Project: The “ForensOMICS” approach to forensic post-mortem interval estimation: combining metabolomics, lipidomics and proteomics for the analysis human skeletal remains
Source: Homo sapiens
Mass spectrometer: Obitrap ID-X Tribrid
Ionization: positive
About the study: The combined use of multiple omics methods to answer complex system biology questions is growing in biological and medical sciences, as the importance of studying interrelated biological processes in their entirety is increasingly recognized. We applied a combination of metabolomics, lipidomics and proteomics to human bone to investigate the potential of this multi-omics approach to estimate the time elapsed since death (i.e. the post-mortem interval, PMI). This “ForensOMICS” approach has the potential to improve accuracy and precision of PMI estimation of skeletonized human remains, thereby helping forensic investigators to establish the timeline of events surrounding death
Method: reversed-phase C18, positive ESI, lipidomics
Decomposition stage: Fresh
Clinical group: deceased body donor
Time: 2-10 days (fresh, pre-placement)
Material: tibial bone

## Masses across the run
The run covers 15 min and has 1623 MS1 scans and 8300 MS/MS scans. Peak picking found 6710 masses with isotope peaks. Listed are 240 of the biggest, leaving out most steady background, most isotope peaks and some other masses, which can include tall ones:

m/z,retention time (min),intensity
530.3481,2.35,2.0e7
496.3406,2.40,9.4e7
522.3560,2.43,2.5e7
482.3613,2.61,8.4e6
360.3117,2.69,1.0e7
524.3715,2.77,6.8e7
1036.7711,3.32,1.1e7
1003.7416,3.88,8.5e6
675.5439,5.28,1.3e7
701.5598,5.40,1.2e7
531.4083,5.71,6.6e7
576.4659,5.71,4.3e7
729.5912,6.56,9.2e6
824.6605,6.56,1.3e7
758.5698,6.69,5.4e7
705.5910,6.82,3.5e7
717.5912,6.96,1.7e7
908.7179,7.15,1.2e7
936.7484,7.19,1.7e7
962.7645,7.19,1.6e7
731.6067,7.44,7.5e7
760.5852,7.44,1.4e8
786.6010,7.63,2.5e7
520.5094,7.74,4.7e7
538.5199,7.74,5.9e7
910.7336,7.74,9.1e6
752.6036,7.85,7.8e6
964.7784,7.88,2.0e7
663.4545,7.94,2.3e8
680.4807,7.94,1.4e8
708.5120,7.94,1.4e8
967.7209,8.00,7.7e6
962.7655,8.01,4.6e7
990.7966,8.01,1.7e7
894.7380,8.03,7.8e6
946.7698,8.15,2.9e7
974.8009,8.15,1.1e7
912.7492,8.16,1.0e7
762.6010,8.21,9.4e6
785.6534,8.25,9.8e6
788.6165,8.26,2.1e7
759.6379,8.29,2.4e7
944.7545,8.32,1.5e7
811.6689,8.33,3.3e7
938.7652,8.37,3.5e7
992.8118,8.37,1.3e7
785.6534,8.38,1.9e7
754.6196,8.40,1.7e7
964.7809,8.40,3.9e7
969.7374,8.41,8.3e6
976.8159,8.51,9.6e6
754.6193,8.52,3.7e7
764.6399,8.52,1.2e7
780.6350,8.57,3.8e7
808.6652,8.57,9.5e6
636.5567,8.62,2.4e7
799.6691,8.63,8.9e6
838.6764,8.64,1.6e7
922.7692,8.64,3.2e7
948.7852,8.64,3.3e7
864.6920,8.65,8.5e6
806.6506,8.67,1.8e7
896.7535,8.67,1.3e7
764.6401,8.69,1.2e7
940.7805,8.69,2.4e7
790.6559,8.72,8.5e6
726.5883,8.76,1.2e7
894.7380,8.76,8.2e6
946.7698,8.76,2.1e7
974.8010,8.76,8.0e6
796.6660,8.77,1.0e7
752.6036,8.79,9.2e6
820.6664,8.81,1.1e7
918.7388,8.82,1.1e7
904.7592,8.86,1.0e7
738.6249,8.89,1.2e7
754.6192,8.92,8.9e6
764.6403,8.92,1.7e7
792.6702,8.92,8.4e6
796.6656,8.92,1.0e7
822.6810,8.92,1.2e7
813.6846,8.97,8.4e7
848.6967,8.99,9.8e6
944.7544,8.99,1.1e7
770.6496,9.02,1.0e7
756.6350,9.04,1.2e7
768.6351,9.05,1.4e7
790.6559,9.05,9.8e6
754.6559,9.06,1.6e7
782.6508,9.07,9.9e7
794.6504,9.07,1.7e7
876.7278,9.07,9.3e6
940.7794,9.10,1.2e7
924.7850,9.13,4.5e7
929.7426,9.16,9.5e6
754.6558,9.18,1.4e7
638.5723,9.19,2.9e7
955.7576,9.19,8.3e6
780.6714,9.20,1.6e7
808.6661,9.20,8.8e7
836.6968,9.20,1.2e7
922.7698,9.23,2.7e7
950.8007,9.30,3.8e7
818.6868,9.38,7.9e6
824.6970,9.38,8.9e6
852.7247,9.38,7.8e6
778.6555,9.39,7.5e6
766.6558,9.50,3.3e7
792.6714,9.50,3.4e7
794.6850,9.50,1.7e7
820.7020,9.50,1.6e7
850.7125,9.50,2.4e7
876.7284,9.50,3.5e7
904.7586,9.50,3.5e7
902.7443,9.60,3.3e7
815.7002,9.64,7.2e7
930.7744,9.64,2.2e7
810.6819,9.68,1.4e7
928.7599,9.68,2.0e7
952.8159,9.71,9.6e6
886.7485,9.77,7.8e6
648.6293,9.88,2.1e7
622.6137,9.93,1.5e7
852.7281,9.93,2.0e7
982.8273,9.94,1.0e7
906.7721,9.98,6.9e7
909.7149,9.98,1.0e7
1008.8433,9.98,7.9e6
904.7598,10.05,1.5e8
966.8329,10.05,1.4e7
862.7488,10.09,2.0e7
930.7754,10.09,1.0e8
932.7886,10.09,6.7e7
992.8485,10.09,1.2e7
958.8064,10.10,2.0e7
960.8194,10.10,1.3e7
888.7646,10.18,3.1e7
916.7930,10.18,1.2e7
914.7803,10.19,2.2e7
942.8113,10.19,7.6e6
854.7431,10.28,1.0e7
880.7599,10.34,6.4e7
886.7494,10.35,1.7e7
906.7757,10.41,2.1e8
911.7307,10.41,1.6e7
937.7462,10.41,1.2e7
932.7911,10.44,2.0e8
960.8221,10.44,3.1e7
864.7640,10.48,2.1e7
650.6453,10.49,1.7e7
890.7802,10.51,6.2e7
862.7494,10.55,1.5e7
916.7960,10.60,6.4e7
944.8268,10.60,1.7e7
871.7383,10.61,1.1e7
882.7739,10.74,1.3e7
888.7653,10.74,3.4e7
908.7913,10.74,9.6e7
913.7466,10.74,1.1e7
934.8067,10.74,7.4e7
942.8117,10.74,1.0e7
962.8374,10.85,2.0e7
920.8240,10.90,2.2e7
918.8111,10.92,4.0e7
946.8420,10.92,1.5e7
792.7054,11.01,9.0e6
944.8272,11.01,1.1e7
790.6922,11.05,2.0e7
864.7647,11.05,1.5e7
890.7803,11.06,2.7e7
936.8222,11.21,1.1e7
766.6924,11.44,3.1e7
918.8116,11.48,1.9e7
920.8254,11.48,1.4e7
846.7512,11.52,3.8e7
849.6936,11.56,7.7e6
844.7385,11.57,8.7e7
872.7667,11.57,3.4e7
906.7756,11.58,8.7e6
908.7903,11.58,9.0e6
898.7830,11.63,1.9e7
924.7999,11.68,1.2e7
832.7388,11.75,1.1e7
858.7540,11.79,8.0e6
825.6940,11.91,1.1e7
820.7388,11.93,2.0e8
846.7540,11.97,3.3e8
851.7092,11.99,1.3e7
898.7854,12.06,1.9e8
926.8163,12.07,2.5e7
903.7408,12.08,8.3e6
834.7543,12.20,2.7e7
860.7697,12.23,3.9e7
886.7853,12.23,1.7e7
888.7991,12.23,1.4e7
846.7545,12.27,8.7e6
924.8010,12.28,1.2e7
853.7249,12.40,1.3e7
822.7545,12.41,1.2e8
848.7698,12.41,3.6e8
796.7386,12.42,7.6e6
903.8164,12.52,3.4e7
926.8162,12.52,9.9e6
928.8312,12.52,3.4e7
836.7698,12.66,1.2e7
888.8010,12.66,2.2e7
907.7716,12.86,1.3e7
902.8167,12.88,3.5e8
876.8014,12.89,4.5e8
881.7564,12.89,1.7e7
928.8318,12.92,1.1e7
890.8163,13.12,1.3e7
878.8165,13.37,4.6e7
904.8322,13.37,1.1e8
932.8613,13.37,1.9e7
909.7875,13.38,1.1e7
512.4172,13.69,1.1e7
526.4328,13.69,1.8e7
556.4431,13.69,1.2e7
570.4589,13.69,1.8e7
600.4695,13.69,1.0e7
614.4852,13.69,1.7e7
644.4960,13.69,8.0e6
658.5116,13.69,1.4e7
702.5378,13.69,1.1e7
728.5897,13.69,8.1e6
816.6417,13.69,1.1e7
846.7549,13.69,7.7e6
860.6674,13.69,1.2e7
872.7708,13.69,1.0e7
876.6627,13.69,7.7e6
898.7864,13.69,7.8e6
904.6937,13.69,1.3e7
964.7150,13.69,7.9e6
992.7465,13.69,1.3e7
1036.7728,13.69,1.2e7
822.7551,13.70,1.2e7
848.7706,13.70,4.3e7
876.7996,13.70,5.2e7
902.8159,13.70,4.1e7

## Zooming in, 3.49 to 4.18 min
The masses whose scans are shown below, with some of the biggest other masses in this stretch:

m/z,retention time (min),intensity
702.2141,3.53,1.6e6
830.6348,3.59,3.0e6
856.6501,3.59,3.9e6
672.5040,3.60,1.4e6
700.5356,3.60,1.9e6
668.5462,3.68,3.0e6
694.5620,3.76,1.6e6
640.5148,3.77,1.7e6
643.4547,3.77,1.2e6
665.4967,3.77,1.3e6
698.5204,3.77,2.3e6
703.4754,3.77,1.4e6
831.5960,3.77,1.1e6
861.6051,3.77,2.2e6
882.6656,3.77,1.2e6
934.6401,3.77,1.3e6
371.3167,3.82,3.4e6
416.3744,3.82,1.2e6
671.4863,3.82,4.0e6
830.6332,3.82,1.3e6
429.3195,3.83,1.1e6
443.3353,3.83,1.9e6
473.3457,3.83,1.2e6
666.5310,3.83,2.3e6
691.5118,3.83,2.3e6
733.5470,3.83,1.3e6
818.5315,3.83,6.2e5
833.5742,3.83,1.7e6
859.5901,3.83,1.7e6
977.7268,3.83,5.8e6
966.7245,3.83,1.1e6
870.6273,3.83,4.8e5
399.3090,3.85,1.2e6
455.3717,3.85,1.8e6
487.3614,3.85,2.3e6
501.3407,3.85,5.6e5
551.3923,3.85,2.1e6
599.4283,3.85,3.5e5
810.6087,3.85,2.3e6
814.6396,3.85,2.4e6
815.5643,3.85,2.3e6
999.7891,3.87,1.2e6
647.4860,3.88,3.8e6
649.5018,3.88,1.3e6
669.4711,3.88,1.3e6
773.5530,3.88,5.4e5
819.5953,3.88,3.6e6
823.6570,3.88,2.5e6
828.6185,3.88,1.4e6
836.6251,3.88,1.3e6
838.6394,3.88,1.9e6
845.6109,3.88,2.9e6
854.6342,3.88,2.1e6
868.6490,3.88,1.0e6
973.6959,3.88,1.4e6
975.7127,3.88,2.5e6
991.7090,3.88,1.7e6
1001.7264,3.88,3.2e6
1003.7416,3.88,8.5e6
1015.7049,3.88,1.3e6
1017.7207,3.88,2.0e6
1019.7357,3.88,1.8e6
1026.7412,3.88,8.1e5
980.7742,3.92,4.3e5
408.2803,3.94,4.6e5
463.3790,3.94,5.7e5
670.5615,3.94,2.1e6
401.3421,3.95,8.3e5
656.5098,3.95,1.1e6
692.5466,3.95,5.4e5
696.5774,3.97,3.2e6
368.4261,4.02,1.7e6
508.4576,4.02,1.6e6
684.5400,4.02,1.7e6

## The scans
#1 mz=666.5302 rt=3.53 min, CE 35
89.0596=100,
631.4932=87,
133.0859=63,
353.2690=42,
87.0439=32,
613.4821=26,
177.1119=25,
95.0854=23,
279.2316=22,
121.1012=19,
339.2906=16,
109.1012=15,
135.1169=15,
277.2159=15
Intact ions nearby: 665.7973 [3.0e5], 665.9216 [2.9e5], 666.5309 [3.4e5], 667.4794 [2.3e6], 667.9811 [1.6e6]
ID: Ion formula probably C39H72NO7+. The spectrum may be mixed.
Peaks: 87.0439 = C4H7O2+ | 95.0854 = C7H11+ | 109.1012 = C8H13+ | 135.1169 = C10H15+ | 277.2159 = C18H29O2+ | 279.2316 = C18H31O2+ | 339.2906 = C21H39O3+ | 353.2690 = C21H37O4+ | 613.4821 = C39H65O5+ (2 H2O + NH3 lost) | 631.4932 = C39H67O6+ (H2O + NH3 lost)

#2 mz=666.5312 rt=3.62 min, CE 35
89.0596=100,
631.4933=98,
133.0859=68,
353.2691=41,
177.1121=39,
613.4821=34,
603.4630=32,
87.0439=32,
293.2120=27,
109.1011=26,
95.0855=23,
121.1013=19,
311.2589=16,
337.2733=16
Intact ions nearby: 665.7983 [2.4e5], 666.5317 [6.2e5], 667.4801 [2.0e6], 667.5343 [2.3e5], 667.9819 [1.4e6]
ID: Ion formula probably C39H72NO7+.
Peaks: 87.0439 = C4H7O2+ | 95.0855 = C7H11+ | 109.1011 = C8H13+ | 293.2120 = C18H29O3+ | 311.2589 = C19H35O3+ | 337.2733 = C21H37O3+ | 353.2691 = C21H37O4+ | 603.4630 = C37H63O6+ | 613.4821 = C39H65O5+ (2 H2O + NH3 lost) | 631.4933 = C39H67O6+ (H2O + NH3 lost)

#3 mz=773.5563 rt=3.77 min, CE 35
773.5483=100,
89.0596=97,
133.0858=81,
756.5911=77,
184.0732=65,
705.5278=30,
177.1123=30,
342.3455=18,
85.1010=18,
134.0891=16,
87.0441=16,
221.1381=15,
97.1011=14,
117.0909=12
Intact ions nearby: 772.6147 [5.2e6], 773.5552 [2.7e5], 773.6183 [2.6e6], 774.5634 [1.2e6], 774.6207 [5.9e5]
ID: Tentatively the lipid PC 34:3;O (C42H78NO9P, [M+H]+). The selected precursor is its M+1 isotope peak. The spectrum may be mixed.

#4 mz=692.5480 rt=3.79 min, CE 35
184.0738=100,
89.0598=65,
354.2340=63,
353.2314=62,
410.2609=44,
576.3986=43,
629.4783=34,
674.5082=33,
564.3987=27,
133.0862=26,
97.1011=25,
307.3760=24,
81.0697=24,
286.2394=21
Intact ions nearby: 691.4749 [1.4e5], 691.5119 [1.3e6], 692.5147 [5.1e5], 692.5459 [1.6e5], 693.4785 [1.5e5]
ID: Fragments with one fitting formula: 97.1011 C7H13+, 89.0598 C4H9O2+, 81.0697 C6H9+. Formula: undetermined. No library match. The spectrum may be mixed.

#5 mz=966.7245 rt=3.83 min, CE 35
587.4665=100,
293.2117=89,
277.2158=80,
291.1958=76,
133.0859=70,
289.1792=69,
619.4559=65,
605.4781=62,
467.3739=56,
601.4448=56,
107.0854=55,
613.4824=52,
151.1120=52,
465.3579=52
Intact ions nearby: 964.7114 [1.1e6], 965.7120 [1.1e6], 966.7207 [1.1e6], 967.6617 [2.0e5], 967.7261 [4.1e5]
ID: Fragments with one fitting formula: 151.1120 C10H15O+, 107.0854 C8H11+. Formula: undetermined. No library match.

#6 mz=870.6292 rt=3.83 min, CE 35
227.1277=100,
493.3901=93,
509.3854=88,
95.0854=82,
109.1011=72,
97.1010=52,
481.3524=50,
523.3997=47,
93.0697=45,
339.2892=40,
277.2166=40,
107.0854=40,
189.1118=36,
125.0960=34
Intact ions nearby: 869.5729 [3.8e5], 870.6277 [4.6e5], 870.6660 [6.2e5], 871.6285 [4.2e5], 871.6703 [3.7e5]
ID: Fragments with one fitting formula: 125.0960 C8H13O+, 109.1011 C8H13+, 107.0854 C8H11+, 97.1010 C7H13+, 95.0854 C7H11+, 93.0697 C7H9+. Formula: undetermined. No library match. The spectrum may be mixed.

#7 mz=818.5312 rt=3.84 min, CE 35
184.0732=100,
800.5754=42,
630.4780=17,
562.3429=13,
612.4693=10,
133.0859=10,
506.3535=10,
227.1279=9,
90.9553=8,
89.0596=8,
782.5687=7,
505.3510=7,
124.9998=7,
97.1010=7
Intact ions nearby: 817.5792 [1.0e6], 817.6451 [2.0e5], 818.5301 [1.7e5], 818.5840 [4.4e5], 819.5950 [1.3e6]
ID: Fragments with one fitting formula: 97.1010 C7H13+, 89.0596 C4H9O2+. Formula: undetermined. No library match. The spectrum may be mixed.

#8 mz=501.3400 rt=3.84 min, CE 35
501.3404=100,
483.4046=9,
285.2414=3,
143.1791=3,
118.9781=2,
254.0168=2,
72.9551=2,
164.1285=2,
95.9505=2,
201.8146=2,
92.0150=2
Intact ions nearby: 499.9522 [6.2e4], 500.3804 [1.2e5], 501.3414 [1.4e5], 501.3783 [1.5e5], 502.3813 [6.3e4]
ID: Fragments with one fitting formula: 164.1285 C7H18NO3+, 143.1791 C10H23+. Formula: undetermined. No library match. The spectrum may be mixed.

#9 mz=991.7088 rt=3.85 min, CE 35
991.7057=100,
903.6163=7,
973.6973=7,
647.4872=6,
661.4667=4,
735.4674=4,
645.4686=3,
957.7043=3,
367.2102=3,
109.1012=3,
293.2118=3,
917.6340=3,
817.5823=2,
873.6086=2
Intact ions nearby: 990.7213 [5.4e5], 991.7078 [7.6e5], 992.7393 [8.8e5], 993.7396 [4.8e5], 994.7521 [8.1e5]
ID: Losses from the precursor: H2O to 973.6973. Fragments with one fitting formula: 109.1012 C8H13+. Formula: undetermined. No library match.

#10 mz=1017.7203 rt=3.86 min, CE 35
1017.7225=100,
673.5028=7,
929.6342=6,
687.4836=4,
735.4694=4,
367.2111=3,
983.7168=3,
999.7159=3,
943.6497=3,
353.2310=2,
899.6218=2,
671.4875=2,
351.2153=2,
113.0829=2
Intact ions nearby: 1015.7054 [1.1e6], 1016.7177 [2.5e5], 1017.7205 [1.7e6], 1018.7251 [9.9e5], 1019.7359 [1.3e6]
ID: Formula: undetermined. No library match.

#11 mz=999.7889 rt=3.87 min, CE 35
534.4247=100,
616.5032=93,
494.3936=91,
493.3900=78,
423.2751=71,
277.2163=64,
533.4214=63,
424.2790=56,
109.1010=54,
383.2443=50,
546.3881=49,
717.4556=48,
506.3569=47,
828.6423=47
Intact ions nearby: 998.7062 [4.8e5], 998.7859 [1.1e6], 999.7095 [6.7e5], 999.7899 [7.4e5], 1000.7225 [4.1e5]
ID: Fragments with one fitting formula: 109.1010 C8H13+. Formula: undetermined. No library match.

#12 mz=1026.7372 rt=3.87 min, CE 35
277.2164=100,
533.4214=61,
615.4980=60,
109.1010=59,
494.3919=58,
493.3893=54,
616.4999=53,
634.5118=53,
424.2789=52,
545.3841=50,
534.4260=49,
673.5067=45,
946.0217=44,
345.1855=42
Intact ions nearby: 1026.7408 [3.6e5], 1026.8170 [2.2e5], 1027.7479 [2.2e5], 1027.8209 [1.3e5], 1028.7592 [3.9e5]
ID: Ion formula probably C57H105NO12P+.
Peaks: 109.1010 = C8H13+ | 277.2164 = C18H29O2+ | 345.1855 = C24H25O2+ | 493.3893 = C30H53O5+ | 615.4980 = C39H67O5+ | 616.4999 = C39H69O3P+• | 673.5067 = C41H69O7+

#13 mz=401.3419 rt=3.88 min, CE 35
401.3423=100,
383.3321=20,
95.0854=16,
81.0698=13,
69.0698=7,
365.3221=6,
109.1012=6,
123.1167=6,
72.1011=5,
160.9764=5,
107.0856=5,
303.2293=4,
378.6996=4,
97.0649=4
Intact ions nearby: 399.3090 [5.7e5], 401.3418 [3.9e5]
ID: Ion formula C27H45O2+; adduct and structure open. Class: Steroids and steroid derivatives.
Peaks: 69.0698 = C5H9+ | 81.0698 = C6H9+ | 95.0854 = C7H11+ | 97.0649 = C6H9O+ | 107.0856 = C8H11+ | 109.1012 = C8H13+ | 123.1167 = C9H15+ | 383.3321 = C27H43O+ (H2O lost) | 401.3423 = C27H45O2+ (precursor)

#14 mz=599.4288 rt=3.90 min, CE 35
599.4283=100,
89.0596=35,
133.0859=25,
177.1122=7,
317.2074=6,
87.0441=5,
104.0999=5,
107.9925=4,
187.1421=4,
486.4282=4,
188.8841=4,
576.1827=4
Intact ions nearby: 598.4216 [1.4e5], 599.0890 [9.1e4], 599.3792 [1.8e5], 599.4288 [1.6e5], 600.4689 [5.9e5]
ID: Fragments with one fitting formula: 89.0596 C4H9O2+, 87.0441 C4H7O2+. Formula: undetermined. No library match. The spectrum may be mixed.

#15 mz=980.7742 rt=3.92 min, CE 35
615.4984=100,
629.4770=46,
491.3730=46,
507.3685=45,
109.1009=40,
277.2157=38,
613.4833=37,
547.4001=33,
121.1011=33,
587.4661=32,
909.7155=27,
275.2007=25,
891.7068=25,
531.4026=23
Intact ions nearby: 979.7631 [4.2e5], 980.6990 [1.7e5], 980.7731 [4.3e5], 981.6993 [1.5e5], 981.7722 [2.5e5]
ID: Fragments with one fitting formula: 109.1009 C8H13+. Formula: undetermined. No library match.

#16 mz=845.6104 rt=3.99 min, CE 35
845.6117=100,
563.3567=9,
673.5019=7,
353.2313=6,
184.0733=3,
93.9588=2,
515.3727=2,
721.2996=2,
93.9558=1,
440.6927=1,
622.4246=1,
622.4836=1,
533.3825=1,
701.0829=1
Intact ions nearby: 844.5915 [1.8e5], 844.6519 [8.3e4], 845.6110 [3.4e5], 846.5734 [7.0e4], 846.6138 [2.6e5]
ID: Formula: undetermined. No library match.

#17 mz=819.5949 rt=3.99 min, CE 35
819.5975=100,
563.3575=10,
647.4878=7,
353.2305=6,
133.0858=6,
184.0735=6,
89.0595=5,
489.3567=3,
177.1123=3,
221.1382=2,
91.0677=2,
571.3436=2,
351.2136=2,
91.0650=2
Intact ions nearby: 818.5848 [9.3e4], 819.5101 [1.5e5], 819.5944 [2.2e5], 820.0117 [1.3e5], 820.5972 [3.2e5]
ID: Fragments with one fitting formula: 89.0595 C4H9O2+. Formula: undetermined. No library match. The spectrum may be mixed.

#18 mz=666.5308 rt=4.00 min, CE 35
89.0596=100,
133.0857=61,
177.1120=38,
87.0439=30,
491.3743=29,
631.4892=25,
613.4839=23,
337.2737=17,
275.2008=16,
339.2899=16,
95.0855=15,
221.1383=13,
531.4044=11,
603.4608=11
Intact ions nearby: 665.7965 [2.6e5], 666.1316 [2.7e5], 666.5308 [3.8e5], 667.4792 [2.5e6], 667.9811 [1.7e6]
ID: Ion formula probably C39H72NO7+. This scan alone may not settle the call. The spectrum may be mixed.
Chance of each structure for C39H68O7 [M+NH4]+: Uvaricin, CCCCCCCCCCC(OC(C)=O)C1CCC(C2CCC(C(O)CCCCCCCCCCCCC3=CC(C)OC3=O)O2)O1, p=20% | none of these, p=80%
Peaks: 87.0439 = C4H7O2+ | 95.0855 = C7H11+ | 275.2008 = C18H27O2+ | 337.2737 = C21H37O3+ | 339.2899 = C21H39O3+ | 491.3743 = C30H51O5+ (C9H21NO2 lost) | 603.4608 = C37H63O6+ | 613.4839 = C39H65O5+ (2 H2O + NH3 lost) | 631.4892 = C39H67O6+ (H2O + NH3 lost)

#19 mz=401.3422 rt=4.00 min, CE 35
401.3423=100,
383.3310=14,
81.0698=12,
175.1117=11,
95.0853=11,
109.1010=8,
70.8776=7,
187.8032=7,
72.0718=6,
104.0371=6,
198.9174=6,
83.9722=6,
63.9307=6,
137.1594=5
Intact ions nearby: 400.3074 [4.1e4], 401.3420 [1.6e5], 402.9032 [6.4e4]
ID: Tentatively 7-Oxocholesterol, CC(C)CCCC(C)C1CCC2C3C(=O)C=C4CC(O)CCC4(C)C3CCC12C or a related isomer (C27H44O2, [M+H]+).

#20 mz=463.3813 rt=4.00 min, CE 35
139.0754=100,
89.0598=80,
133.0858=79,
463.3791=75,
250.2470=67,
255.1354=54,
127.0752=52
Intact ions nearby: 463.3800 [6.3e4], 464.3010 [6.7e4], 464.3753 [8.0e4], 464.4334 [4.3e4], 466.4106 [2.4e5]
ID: Ion formula probably C29H51O4+. This scan alone may not settle the call.
Chance of each structure for C29H50O4 [M+H]+: Alpha-Tocospiro A, CC(=O)C1(O)C(C)=C(C)C(=O)C12CCC(C)(CCCC(C)CCCC(C)CCCC(C)C)O2, p=11% | none of these, p=89%
Peaks: 127.0752 = C7H11O2+ | 139.0754 = C8H11O2+ | 463.3791 = C29H51O4+ (precursor)

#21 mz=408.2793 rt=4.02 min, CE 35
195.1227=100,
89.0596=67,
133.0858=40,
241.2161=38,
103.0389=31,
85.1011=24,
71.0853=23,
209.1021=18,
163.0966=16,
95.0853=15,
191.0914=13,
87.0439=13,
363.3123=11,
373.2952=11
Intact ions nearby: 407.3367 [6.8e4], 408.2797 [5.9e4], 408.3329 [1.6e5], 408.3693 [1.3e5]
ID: Fragments with one fitting formula: 103.0389 C4H7O3+, 95.0853 C7H11+, 89.0596 C4H9O2+, 87.0439 C4H7O2+, 85.1011 C6H13+, 71.0853 C5H11+. Formula: undetermined. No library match. The spectrum may be mixed.

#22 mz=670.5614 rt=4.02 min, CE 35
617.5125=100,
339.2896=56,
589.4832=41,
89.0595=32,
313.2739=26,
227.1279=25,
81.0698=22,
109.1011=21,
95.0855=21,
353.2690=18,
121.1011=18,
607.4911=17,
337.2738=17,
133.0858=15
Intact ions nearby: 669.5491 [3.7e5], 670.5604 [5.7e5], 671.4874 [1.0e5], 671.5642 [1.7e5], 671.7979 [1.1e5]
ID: Ion C39H76NO7+, likely [M+NH4]+ of C39H72O7; structure open.
Peaks: 81.0698 = C6H9+ | 95.0855 = C7H11+ | 109.1011 = C8H13+ | 227.1279 = C12H19O4+ | 313.2739 = C19H37O3+ | 337.2738 = C21H37O3+ | 339.2896 = C21H39O3+ | 353.2690 = C21H37O4+ | 589.4832 = C37H65O5+ | 607.4911 = C37H67O6+ | 617.5125 = C39H69O5+ (2 H2O + NH3 lost)

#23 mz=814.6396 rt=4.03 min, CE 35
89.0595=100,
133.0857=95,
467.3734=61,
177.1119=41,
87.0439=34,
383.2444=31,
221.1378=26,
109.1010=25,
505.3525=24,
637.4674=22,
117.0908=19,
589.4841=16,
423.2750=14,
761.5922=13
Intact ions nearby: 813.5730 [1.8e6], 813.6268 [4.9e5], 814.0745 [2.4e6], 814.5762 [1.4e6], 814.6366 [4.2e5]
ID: Fragments with one fitting formula: 109.1010 C8H13+, 89.0595 C4H9O2+, 87.0439 C4H7O2+. Formula: undetermined. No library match. The spectrum may be mixed.

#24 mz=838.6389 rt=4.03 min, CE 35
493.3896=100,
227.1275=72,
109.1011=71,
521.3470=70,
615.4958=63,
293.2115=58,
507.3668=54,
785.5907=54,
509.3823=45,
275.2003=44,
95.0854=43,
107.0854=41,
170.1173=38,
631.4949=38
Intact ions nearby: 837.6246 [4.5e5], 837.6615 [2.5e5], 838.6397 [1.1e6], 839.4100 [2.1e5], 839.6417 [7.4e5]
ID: Fragments with one fitting formula: 109.1011 C8H13+, 107.0854 C8H11+, 95.0854 C7H11+. Formula: undetermined. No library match.

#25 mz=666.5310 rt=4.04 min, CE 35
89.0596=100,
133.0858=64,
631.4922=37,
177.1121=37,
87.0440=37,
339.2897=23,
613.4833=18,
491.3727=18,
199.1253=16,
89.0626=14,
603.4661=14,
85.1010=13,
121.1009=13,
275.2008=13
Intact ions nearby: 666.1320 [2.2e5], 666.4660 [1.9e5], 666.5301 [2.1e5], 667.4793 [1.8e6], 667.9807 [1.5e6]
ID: Ion formula probably C39H72NO7+. This scan alone may not settle the call. The spectrum may be mixed.
Chance of each structure for C39H68O7 [M+NH4]+: Uvaricin, CCCCCCCCCCC(OC(C)=O)C1CCC(C2CCC(C(O)CCCCCCCCCCCCC3=CC(C)OC3=O)O2)O1, p=20% | none of these, p=80%
Peaks: 85.1010 = C6H13+ | 87.0440 = C4H7O2+ | 275.2008 = C18H27O2+ | 339.2897 = C21H39O3+ | 491.3727 = C30H51O5+ (C9H21NO2 lost) | 613.4833 = C39H65O5+ (2 H2O + NH3 lost) | 631.4922 = C39H67O6+ (H2O + NH3 lost)

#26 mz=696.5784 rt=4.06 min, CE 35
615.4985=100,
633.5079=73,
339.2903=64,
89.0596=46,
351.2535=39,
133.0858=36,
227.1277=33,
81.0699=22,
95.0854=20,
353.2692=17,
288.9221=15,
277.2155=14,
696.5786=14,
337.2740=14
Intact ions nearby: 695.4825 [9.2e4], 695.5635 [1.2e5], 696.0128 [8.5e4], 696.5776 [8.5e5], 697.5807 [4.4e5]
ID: Ion C41H78NO7+, likely [M+NH4]+ of C41H74O7; structure open.
Peaks: 81.0699 = C6H9+ | 95.0854 = C7H11+ | 227.1277 = C12H19O4+ | 277.2155 = C18H29O2+ | 337.2740 = C21H37O3+ | 339.2903 = C21H39O3+ | 351.2535 = C21H35O4+ | 353.2692 = C21H37O4+ | 615.4985 = C39H67O5+ | 633.5079 = C39H69O6+ | 696.5786 = C41H78NO7+ (precursor)

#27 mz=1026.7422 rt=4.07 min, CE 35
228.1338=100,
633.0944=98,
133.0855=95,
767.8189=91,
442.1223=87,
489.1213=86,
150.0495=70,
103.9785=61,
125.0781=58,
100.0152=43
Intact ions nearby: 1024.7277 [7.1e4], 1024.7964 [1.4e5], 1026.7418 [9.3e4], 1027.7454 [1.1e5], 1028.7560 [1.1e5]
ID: Ion formula probably C57H105NO12P+. This scan alone may not settle the call.

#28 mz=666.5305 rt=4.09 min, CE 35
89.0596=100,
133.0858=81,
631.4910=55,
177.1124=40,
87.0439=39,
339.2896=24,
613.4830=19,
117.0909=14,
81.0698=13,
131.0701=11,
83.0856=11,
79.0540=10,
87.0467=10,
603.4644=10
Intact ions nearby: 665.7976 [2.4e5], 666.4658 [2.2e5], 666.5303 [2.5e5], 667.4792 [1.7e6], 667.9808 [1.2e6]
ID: Ion formula probably C39H72NO7+. This scan alone may not settle the call. The spectrum may be mixed.
Chance of each structure for C39H68O7 [M+NH4]+: Uvaricin, CCCCCCCCCCC(OC(C)=O)C1CCC(C2CCC(C(O)CCCCCCCCCCCCC3=CC(C)OC3=O)O2)O1, p=20% | none of these, p=80%
Peaks: 79.0540 = C6H7+ | 81.0698 = C6H9+ | 83.0856 = C6H11+ | 87.0439 = C4H7O2+ | 117.0909 = C6H13O2+ | 131.0701 = C6H11O3+ | 339.2896 = C21H39O3+ | 603.4644 = C37H63O6+ | 613.4830 = C39H65O5+ (2 H2O + NH3 lost) | 631.4910 = C39H67O6+ (H2O + NH3 lost)

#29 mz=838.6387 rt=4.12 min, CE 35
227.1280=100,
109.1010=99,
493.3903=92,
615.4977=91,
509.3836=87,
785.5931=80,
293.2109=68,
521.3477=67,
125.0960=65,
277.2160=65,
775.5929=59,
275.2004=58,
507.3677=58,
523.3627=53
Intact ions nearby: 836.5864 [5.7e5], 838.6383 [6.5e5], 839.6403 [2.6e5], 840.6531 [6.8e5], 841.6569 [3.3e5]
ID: Fragments with one fitting formula: 109.1010 C8H13+. Formula: undetermined. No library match.

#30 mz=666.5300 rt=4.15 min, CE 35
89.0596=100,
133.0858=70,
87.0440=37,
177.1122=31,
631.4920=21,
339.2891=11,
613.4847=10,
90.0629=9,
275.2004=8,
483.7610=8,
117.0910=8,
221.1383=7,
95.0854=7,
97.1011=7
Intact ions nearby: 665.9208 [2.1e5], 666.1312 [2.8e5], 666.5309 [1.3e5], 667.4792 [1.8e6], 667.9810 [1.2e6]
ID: Ion formula probably C39H72NO7+. This scan alone may not settle the call. The spectrum may be mixed.
Peaks: 87.0440 = C4H7O2+ | 95.0854 = C7H11+ | 97.1011 = C7H13+ | 117.0910 = C6H13O2+ | 275.2004 = C18H27O2+ | 339.2891 = C21H39O3+ | 613.4847 = C39H65O5+ (2 H2O + NH3 lost) | 631.4920 = C39H67O6+ (H2O + NH3 lost)

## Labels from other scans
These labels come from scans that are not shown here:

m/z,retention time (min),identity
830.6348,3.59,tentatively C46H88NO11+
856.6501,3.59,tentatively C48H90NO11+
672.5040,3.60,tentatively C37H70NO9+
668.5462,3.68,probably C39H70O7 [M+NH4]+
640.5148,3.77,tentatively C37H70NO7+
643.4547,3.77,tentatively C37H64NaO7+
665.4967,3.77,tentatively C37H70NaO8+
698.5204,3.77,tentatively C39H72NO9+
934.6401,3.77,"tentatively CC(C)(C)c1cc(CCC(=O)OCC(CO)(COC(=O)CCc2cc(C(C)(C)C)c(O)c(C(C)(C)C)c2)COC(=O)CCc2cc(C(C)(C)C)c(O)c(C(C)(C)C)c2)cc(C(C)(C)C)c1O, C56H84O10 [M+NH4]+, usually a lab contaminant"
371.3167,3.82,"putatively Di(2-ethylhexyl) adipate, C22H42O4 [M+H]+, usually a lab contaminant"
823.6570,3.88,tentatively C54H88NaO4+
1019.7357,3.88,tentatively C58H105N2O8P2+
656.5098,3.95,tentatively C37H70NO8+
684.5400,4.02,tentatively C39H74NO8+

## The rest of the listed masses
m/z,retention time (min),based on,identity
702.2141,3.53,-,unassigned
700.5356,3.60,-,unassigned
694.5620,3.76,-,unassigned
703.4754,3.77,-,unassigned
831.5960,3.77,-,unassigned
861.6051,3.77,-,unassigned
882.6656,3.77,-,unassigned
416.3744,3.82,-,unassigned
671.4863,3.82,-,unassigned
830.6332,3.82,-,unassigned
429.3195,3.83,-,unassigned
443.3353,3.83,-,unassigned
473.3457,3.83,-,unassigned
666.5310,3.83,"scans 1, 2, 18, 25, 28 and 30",tentatively C39H72NO7+ (the spectrum may be mixed)
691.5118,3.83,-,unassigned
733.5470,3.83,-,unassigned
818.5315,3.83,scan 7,unassigned
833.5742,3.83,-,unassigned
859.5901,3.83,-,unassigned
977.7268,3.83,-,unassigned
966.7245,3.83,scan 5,unassigned
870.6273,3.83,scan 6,unassigned
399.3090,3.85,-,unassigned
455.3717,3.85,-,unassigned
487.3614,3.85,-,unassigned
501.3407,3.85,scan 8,unassigned
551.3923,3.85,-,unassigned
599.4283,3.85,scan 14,unassigned
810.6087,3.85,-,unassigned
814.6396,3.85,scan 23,unassigned
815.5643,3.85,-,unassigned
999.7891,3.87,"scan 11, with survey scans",probably an isotope peak of 998.7849
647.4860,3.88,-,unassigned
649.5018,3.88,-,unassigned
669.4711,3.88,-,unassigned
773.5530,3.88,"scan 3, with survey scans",probably an isotope peak of 772.5488
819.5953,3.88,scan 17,unassigned
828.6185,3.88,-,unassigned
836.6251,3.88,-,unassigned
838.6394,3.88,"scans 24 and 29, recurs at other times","unassigned (perhaps background, or a peak's tail)"
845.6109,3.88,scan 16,unassigned
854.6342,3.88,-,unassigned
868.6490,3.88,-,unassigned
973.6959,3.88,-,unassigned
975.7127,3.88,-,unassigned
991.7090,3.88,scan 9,unassigned
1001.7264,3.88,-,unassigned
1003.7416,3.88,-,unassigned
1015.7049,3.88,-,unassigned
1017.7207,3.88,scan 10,unassigned
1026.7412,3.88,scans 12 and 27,tentatively C57H105NO12P+
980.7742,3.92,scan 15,unassigned
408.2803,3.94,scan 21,unassigned
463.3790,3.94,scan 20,tentatively C29H51O4+
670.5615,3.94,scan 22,probably C39H72O7 [M+NH4]+
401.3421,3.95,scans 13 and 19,"tentatively 7-Oxocholesterol or an isomer, C27H44O2 [M+H]+"
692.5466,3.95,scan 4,unassigned
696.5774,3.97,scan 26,probably C41H74O7 [M+NH4]+
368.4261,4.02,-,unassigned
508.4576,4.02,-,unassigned